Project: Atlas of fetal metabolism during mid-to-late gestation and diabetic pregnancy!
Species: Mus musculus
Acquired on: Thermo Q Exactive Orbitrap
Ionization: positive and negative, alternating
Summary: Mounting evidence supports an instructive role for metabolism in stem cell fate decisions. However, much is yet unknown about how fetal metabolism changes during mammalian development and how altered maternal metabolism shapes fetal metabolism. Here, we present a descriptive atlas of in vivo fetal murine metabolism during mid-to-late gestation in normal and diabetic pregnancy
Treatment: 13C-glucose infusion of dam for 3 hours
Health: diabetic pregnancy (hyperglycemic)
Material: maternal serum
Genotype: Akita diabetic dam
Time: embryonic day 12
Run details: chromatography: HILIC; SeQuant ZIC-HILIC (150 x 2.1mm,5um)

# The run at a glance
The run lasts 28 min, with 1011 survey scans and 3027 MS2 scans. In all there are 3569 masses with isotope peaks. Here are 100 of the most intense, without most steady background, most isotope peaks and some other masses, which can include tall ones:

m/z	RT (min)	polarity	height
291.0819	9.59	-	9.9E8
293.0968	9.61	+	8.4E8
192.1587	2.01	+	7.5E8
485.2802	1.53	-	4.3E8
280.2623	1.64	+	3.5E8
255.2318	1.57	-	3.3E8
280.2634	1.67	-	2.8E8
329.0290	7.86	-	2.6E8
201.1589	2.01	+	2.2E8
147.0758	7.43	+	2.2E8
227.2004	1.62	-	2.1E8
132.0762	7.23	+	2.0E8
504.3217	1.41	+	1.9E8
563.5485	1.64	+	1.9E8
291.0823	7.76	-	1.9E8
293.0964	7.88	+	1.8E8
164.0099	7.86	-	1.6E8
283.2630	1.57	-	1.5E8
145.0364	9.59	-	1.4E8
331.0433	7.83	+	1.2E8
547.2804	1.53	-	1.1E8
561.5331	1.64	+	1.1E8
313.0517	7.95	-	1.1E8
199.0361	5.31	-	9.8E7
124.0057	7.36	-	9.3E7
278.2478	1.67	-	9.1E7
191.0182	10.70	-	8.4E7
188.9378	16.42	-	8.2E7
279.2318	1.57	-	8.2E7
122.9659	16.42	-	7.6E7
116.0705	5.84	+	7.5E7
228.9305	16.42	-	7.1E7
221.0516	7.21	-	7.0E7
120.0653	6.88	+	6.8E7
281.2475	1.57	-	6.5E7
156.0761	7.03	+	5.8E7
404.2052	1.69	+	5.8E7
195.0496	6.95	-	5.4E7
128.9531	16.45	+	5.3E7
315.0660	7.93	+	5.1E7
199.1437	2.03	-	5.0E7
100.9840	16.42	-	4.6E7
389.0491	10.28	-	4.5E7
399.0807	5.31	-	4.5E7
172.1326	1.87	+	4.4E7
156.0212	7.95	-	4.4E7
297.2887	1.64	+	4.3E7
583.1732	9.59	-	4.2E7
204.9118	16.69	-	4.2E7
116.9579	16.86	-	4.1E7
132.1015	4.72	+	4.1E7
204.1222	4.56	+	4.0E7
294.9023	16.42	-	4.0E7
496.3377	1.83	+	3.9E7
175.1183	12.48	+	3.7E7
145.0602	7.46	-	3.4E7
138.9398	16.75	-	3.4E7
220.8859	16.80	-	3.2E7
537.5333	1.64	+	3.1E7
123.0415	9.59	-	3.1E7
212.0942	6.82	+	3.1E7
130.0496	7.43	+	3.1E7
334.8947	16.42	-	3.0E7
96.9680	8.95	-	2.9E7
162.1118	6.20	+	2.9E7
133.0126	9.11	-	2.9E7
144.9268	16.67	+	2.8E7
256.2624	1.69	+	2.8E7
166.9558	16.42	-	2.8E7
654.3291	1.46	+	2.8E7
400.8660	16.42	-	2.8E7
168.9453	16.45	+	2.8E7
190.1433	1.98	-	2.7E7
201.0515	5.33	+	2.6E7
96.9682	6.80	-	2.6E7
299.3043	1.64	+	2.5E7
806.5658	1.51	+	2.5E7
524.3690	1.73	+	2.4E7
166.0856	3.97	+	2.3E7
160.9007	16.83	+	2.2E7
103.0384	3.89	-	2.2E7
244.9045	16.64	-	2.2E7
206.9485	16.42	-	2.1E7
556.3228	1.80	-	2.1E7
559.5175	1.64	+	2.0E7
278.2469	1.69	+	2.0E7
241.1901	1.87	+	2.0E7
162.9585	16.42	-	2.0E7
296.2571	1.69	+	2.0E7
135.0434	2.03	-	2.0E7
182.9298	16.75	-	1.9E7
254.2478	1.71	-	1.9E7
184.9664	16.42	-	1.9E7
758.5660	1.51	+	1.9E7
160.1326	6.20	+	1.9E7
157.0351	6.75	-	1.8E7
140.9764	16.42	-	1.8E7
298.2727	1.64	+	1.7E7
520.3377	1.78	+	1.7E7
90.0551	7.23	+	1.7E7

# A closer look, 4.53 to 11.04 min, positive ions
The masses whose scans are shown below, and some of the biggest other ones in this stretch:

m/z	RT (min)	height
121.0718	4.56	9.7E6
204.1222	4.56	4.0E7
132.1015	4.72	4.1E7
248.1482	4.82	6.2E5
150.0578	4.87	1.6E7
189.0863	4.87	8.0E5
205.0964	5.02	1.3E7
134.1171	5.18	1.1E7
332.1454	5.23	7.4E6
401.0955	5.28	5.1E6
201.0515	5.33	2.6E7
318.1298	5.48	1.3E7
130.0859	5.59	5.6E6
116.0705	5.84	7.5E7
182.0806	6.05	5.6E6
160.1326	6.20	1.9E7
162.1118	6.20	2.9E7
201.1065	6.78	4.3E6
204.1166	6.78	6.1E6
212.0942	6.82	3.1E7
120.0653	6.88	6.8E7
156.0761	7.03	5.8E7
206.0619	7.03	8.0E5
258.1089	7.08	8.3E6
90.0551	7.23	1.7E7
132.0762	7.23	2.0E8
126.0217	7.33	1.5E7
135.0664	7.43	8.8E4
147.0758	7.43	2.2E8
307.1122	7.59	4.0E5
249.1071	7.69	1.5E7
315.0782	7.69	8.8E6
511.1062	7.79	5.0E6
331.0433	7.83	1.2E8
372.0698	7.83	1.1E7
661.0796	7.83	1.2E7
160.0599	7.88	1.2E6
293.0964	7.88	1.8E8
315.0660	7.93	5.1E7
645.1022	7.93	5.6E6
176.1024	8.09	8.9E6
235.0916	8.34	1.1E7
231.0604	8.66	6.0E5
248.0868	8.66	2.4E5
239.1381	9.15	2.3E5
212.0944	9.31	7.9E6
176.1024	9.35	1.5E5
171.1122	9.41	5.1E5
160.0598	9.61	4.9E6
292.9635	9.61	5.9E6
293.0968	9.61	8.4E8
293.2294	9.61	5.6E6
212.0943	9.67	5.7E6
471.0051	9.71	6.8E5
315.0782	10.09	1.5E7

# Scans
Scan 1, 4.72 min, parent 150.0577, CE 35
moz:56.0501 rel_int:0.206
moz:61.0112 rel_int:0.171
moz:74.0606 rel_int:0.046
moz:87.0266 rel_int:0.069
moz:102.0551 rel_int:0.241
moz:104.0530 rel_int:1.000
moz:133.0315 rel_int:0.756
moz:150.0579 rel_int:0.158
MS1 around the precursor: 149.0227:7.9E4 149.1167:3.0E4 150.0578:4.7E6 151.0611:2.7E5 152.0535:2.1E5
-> [M+H]+, C5H11NO2S, CSCCC(N)C(=O)O, Methionine [level 2]. (Organic acids and derivatives > Carboxylic acids and derivatives).
Peak formulas, by exact mass: 56.0501 = C3H6N+ (loss of C2H6O2S); 61.0112 = C2H5S+ (loss of C3H7NO2); 74.0606 = C3H8NO+ (loss of C2H4OS); 87.0266 = C4H7S+ (loss of CH5NO2); 102.0551 = C4H8NO2+ (loss of CH4S); 104.0530 = C4H10NS+ (loss of CH2O2); 133.0315 = C5H9O2S+ (loss of NH3); 150.0579 = C5H12NO2S+ precursor

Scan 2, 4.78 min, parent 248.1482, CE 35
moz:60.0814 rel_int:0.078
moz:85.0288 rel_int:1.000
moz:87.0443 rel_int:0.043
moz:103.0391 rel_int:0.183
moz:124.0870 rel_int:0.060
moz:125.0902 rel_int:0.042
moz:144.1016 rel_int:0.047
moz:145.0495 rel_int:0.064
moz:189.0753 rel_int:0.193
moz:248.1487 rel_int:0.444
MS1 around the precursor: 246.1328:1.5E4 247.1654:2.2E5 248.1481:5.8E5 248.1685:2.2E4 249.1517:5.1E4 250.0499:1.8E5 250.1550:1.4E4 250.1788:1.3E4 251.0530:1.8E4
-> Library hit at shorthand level: CAR 4:0;O | C11H21NO5 | [M+H]+. (acylcarnitine).
Peak formulas, by exact mass: 60.0814 = C3H10N+; 85.0288 = C4H5O2+; 103.0391 = C4H7O3+; 144.1016 = C7H14NO2+; 189.0753 = C8H13O5+ (loss of C3H9N); 248.1487 = C11H22NO5+ precursor

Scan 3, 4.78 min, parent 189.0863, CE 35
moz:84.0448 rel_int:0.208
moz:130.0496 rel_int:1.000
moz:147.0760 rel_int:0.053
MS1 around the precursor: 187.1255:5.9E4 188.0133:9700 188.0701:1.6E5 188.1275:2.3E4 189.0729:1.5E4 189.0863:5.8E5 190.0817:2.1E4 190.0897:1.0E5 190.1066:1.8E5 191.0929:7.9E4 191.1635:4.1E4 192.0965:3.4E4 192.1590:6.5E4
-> Putatively Aceglutamide (C7H12N2O4, [M+H]+): CC(=O)NC(CCC(N)=O)C(=O)O. Class: Organic acids and derivatives > Carboxylic acids and derivatives.
Peak formulas, by exact mass: 84.0448 = C4H6NO+; 130.0496 = C5H8NO3+ (loss of C2H5NO); 147.0760 = C5H11N2O3+ (loss of C2H2O)

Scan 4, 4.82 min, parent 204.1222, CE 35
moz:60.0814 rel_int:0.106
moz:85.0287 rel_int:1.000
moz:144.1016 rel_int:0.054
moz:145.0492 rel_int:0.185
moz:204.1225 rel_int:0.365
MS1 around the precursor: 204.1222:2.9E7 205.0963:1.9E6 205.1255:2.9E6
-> Composition C9H18NO4+; not identified further. Class: Carboxylic acids and derivatives.
Peak formulas, by exact mass: 60.0814 = C3H10N+; 85.0287 = C4H5O2+; 144.1016 = C7H14NO2+ (loss of C2H4O2); 145.0492 = C6H9O4+ (loss of C3H9N); 204.1225 = C9H18NO4+ precursor

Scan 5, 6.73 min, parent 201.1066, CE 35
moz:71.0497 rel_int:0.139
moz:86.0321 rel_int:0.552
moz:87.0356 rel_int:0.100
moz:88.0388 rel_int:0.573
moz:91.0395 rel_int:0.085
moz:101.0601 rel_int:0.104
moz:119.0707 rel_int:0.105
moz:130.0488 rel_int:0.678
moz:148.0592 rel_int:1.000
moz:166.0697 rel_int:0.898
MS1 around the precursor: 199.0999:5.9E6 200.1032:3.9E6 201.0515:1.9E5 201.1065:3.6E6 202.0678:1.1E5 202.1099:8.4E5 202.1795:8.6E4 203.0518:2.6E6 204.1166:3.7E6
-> Precursor loses H2O + NH3 to 166.0697. Low-mass fragments fit 71.0497 C4H7O+. Formula: undetermined. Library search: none.

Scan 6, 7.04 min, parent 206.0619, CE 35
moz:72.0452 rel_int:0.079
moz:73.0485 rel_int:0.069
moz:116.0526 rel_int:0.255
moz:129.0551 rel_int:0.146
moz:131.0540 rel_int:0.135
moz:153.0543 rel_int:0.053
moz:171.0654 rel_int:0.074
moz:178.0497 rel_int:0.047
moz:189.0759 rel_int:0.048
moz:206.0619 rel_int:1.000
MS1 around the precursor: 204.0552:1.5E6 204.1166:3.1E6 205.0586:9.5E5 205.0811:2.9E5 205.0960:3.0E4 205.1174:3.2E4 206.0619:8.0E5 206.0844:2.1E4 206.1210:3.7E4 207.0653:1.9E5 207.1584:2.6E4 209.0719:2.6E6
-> Low-mass fragments fit 129.0551 C6H9O3+, 72.0452 C3H6NO+. Formula: undetermined. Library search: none.

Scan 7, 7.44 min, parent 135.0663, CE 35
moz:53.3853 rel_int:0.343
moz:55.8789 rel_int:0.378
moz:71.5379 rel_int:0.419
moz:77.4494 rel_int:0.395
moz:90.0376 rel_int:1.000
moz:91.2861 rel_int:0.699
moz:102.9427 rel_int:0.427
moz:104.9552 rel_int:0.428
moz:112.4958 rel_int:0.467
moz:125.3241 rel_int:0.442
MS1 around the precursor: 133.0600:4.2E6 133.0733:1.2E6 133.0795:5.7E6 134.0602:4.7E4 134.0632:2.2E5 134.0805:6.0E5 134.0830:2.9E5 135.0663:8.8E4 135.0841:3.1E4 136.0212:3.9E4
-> Ion formula probably C6H7N4+. Much of the strong signal is not assigned to this ion.

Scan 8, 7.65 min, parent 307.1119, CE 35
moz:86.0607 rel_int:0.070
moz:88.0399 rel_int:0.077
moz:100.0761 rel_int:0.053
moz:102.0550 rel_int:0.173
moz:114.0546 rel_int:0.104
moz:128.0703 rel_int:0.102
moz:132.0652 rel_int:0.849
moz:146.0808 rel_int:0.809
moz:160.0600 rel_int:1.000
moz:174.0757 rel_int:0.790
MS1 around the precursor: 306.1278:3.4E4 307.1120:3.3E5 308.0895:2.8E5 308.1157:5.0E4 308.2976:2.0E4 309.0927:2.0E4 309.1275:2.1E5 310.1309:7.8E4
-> Likely formula C11H18N2O8 ([M+H]+, ion C11H19N2O8+). Class: Carboxylic acids and derivatives.
Structure candidates for C11H18N2O8 [M+H]+, most likely first: CC(C(=O)O)N(CCN(CC(=O)O)CC(=O)O)CC(=O)O (0.14); COC(=O)CN(CCN(CC(=O)O)CC(=O)O)CC(=O)O (in silico) (0.04); CC(CN(CC(=O)O)CC(=O)O)N(CC(=O)O)CC(=O)O (0.03); not listed (0.79)
Peak formulas, by exact mass: 86.0607 = C4H8NO+; 88.0399 = C3H6NO2+; 100.0761 = C5H10NO+; 102.0550 = C4H8NO2+; 114.0546 = C5H8NO2+; 128.0703 = C6H10NO2+; 132.0652 = C5H10NO3+; 146.0808 = C6H12NO3+; 160.0600 = C6H10NO4+; 174.0757 = C7H12NO4+

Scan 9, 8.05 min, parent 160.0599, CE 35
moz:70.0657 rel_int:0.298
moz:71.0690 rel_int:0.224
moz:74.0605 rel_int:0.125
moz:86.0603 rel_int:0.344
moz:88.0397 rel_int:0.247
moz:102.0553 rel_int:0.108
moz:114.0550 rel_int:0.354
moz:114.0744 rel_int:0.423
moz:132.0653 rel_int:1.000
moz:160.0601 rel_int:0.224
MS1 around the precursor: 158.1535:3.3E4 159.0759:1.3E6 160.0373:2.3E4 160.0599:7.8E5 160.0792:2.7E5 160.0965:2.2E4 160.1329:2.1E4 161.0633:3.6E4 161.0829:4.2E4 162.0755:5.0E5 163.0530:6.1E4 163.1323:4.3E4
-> Composition C6H10NO4+; not identified further. Class: Carboxylic acids and derivatives.
Peak formulas, by exact mass: 70.0657 = C4H8N+ (loss of C2H2O4); 74.0605 = C3H8NO+ (loss of C3H2O3); 86.0603 = C4H8NO+ (loss of C2H2O3); 88.0397 = C3H6NO2+ (loss of C3H4O2); 102.0553 = C4H8NO2+ (loss of C2H2O2); 114.0550 = C5H8NO2+ (loss of CH2O2); 132.0653 = C5H10NO3+ (loss of CO); 160.0601 = C6H10NO4+ precursor

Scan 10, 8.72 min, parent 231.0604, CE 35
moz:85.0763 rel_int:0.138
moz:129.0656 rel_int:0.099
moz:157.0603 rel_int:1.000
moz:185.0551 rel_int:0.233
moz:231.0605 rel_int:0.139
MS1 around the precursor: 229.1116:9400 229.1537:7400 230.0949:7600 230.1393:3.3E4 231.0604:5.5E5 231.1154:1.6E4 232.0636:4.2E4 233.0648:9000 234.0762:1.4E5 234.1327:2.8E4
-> Composition C8H11N2O6+; not identified further. Class: Carboxylic acids and derivatives.
Peak formulas, by exact mass: 85.0763 = C4H9N2+; 129.0656 = C5H9N2O2+; 157.0603 = C6H9N2O3+ (loss of C2H2O3); 185.0551 = C7H9N2O4+ (loss of CH2O2); 231.0605 = C8H11N2O6+ precursor

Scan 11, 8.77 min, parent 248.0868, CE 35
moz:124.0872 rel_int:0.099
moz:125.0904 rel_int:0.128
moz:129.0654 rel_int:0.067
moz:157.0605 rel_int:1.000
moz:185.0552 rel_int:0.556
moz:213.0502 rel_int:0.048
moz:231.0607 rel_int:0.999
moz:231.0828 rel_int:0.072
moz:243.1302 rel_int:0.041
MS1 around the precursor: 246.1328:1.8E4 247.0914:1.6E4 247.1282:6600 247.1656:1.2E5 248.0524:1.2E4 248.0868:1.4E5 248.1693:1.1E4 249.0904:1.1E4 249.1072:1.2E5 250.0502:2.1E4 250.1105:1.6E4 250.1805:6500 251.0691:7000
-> Composition C8H14N3O6+; not identified further. Class: Carboxylic acids and derivatives.
Structure candidates for C8H10N2O6 [M+NH4]+, most likely first: 2-[4-(carboxymethyl)-2,3-dioxopiperazin-1-yl]acetic acid, O=C(O)CN1CCN(CC(=O)O)C(=O)C1=O (0.24); not listed (0.76)
Peak formulas, by exact mass: 124.0872 = C6H10N3+; 129.0654 = C5H9N2O2+; 157.0605 = C6H9N2O3+ (loss of C2H5NO3); 185.0552 = C7H9N2O4+ (loss of CH5NO2); 213.0502 = C8H9N2O5+ (loss of H2O + NH3); 231.0607 = C8H11N2O6+ (loss of NH3)

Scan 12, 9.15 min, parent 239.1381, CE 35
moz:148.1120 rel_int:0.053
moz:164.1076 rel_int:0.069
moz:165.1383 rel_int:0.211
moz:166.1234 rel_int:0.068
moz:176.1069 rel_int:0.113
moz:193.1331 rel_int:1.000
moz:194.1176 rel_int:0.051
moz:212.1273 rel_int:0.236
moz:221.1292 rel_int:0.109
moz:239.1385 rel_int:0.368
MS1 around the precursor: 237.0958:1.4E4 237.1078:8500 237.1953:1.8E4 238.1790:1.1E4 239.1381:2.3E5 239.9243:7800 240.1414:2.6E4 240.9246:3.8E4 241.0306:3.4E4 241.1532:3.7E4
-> Composition C12H19N2O3+; not identified further. Class: Carboxylic acids and derivatives.
Structure candidates for C12H18N2O3 [M+H]+, most likely first: O=C(O)C1C2CNCC(C2)C2CCCC(=O)N21 (0.04); 2-amino-6-(2-formyl-5-methylpyrrol-1-yl)hexanoic acid, Cc1ccc(C=O)n1CCCCC(N)C(=O)O (in silico) (0.04); O=C(O)C1CC2(CN1)CC1(CCCC1)NC2=O (0.03); not listed (0.89)
Peak formulas, by exact mass: 148.1120 = C10H14N+ (loss of C2H5NO3); 164.1076 = C10H14NO+ (loss of C2H5NO2); 165.1383 = C10H17N2+ (loss of C2H2O3); 166.1234 = C10H16NO+ (loss of C2H3NO2); 176.1069 = C11H14NO+ (loss of CH5NO2); 193.1331 = C11H17N2O+ (loss of CH2O2); 194.1176 = C11H16NO2+ (loss of CH3NO); 212.1273 = C11H18NO3+ (loss of HCN); 221.1292 = C12H17N2O2+ (loss of H2O); 239.1385 = C12H19N2O3+ precursor

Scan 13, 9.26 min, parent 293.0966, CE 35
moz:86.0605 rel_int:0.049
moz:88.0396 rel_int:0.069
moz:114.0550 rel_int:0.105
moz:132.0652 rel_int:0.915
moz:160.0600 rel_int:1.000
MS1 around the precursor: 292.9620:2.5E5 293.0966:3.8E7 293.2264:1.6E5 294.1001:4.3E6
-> [M+H]+, C10H16N2O8, O=C(O)CN(CCN(CC(=O)O)CC(=O)O)CC(=O)O, EDTA [level 2]. (Organic acids and derivatives > Carboxylic acids and derivatives).
Peak formulas, by exact mass: 86.0605 = C4H8NO+; 88.0396 = C3H6NO2+; 114.0550 = C5H8NO2+; 132.0652 = C5H10NO3+; 160.0600 = C6H10NO4+ (*CCN(CC(=O)O)CC(=O)O)

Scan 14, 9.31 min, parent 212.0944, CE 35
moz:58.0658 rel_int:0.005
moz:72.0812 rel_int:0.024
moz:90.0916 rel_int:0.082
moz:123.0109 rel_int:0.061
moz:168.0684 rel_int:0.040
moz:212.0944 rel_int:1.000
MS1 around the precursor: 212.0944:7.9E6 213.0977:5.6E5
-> Composition C7H18NO4S+; not identified further. Class: Organic sulfonic acids and derivatives.
Peak formulas, by exact mass: 58.0658 = C3H8N+; 72.0812 = C4H10N+; 90.0916 = C4H12NO+; 123.0109 = C3H7O3S+ (loss of C4H11NO); 168.0684 = C5H14NO3S+ (loss of C2H4O); 212.0944 = C7H18NO4S+ precursor

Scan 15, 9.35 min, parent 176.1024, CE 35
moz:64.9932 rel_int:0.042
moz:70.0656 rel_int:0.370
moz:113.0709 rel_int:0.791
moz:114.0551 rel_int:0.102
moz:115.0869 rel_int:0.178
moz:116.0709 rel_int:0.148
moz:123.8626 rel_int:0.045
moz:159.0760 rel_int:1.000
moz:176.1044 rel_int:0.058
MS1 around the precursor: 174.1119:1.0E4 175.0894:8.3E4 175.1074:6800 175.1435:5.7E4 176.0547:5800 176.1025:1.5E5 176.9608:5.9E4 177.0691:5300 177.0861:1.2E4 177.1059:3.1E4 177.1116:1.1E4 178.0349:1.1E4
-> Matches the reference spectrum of Citrulline. Formula C6H13N3O3, ion [M+H]+, structure NC(CCCNC(N)=O)C(=O)O. (Organic acids and derivatives / Carboxylic acids and derivatives).
Peak formulas, by exact mass: 70.0656 = C4H8N+; 113.0709 = C5H9N2O+ (loss of CH5NO2); 114.0551 = C5H8NO2+ (loss of CH6N2O); 115.0869 = C5H11N2O+ (loss of CH3NO2); 116.0709 = C5H10NO2+ (*CCCC(N)C(=O)O); 159.0760 = C6H11N2O3+ (loss of NH3); 176.1044 = C6H14N3O3+ precursor

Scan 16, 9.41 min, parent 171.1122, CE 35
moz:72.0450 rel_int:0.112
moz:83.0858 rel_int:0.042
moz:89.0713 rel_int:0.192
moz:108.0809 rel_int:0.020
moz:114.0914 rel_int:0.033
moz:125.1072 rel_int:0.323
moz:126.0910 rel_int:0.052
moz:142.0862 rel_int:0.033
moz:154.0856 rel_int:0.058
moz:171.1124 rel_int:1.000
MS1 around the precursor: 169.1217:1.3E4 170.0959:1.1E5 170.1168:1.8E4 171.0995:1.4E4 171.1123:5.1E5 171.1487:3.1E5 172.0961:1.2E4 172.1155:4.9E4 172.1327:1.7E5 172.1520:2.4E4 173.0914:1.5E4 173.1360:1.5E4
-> Composition C8H15N2O2+; not identified further.
Structure candidates for C8H14N2O2 [M+H]+, most likely first: 1,5-diazecane-2,6-dione, O=C1CCCCNC(=O)CCN1 (0.10); not listed (0.90)
Peak formulas, by exact mass: 72.0450 = C3H6NO+ (loss of C5H9NO); 83.0858 = C6H11+ (loss of C2H4N2O2); 89.0713 = C3H9N2O+ (loss of C5H6O); 108.0809 = C7H10N+ (loss of CH5NO2); 114.0914 = C6H12NO+ (loss of C2H3NO); 125.1072 = C7H13N2+ (loss of CH2O2); 126.0910 = C7H12NO+ (loss of CH3NO); 142.0862 = C7H12NO2+ (loss of CH3N); 154.0856 = C8H12NO2+ (loss of NH3); 171.1124 = C8H15N2O2+ precursor

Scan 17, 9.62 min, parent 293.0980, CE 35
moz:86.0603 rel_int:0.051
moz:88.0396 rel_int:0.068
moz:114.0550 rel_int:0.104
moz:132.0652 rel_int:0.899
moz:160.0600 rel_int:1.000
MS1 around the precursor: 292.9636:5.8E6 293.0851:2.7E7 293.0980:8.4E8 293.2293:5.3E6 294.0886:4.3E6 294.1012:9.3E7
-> [M+H]+, C10H16N2O8, O=C(O)CN(CCN(CC(=O)O)CC(=O)O)CC(=O)O, EDTA [level 2]. Compound class: Carboxylic acids and derivatives.
Peak formulas, by exact mass: 86.0603 = C4H8NO+; 88.0396 = C3H6NO2+; 114.0550 = C5H8NO2+; 132.0652 = C5H10NO3+; 160.0600 = C6H10NO4+ (*CCN(CC(=O)O)CC(=O)O)

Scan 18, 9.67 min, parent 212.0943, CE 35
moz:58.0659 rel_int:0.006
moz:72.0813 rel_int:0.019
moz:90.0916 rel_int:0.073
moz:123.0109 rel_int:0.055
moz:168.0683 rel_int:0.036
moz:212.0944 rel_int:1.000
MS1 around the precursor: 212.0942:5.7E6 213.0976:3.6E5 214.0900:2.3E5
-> Composition C7H18NO4S+; not identified further. Class: Organic sulfonic acids and derivatives.
Peak formulas, by exact mass: 58.0659 = C3H8N+; 72.0813 = C4H10N+; 90.0916 = C4H12NO+; 123.0109 = C3H7O3S+ (loss of C4H11NO); 168.0683 = C5H14NO3S+ (loss of C2H4O); 212.0944 = C7H18NO4S+ precursor

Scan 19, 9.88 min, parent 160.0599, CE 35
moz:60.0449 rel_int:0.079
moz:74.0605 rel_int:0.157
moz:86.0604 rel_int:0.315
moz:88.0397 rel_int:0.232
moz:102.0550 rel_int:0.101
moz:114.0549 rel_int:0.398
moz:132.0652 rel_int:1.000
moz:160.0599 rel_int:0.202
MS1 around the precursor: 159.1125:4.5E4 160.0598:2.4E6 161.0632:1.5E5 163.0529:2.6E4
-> This mass peaks at the same time as that of scan 13, which has this ion among its fragments, so it may be a piece formed before the scan. From this scan alone: Composition C6H10NO4+; not identified further. Class: Carboxylic acids and derivatives.
Peak formulas, by exact mass: 60.0449 = C2H6NO+; 74.0605 = C3H8NO+ (loss of C3H2O3); 86.0604 = C4H8NO+ (loss of C2H2O3); 88.0397 = C3H6NO2+ (loss of C3H4O2); 102.0550 = C4H8NO2+ (loss of C2H2O2); 114.0549 = C5H8NO2+ (loss of CH2O2); 132.0652 = C5H10NO3+ (loss of CO); 160.0599 = C6H10NO4+ precursor

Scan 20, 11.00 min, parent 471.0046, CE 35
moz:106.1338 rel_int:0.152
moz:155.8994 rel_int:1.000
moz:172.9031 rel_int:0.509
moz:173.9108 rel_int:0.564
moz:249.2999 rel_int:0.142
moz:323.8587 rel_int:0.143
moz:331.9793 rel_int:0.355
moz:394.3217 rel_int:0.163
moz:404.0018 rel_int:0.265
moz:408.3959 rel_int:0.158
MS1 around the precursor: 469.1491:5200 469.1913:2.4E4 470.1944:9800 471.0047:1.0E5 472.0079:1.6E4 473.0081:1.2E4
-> Reads as inorganic or metal-containing ion.

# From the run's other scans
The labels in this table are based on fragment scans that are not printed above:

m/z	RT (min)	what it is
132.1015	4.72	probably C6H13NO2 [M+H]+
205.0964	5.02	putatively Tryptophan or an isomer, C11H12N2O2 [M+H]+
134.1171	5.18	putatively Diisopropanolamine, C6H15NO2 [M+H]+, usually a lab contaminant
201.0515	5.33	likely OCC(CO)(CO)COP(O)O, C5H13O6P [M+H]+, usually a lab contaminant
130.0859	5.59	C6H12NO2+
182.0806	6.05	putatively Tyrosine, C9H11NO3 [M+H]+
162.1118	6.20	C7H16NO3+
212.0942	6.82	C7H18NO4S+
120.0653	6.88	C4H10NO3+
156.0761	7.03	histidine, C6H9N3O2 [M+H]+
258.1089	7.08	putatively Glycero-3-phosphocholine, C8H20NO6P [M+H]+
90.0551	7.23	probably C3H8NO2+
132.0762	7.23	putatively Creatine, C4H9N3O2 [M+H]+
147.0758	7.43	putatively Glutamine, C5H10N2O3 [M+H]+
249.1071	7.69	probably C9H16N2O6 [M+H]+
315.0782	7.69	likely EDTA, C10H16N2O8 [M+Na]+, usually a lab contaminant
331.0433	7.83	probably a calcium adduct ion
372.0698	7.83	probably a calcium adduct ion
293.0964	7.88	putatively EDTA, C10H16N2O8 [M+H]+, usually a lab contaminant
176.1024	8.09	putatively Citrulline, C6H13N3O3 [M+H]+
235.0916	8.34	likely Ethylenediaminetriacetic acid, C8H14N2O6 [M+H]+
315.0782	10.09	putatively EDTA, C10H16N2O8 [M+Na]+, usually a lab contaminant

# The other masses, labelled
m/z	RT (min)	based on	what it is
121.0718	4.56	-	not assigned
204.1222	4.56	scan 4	C9H18NO4+
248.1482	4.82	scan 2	putatively CAR 4:0;O, C11H21NO5 [M+H]+
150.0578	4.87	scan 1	putatively Methionine, C5H11NO2S [M+H]+
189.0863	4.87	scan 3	putatively Aceglutamide, C7H12N2O4 [M+H]+
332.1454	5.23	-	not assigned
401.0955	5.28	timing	probably [2M+H]+ of the molecule that gives 201.0515 (likely OCC(CO)(CO)COP(O)O), usually a lab contaminant
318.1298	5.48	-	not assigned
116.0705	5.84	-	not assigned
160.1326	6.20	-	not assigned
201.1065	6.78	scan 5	not assigned
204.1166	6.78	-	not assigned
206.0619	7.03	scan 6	not assigned
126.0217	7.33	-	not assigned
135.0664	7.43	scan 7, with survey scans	probably an isotope peak of 133.0601, and not the ion that its scan alone suggests
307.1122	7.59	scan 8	probably C11H18N2O8 [M+H]+
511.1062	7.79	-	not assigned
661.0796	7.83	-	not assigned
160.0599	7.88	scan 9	C6H10NO4+
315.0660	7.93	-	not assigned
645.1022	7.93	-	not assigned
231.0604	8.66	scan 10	C8H11N2O6+
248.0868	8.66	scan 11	C8H14N3O6+
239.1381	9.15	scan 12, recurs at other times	C12H19N2O3+ (perhaps background, or a peak's tail)
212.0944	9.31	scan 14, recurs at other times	C7H18NO4S+ (perhaps background, or a peak's tail)
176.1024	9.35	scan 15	putatively Citrulline, C6H13N3O3 [M+H]+
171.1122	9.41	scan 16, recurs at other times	C8H15N2O2+ (perhaps background, or a peak's tail)
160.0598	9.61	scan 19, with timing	C6H10NO4+, probably an in-source fragment of the molecule that gives 293.0968 (putatively EDTA), usually a lab contaminant
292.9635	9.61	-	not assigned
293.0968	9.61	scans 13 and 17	putatively EDTA, C10H16N2O8 [M+H]+, usually a lab contaminant
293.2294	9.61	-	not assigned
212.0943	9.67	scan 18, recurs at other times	C7H18NO4S+ (perhaps background, or a peak's tail)
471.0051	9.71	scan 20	probably an inorganic or metal-containing ion

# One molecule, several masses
- At 5.33 min, 2 masses probably come from one molecule, likely OCC(CO)(CO)COP(O)O (C5H13O6P), usually a lab contaminant: 201.0515 [M+H]+ and 401.0955 [2M+H]+.
- At 9.61 min, 2 masses probably come from one molecule, putatively EDTA (C10H16N2O8), usually a lab contaminant: 293.0968 [M+H]+ and 160.0598 fragment.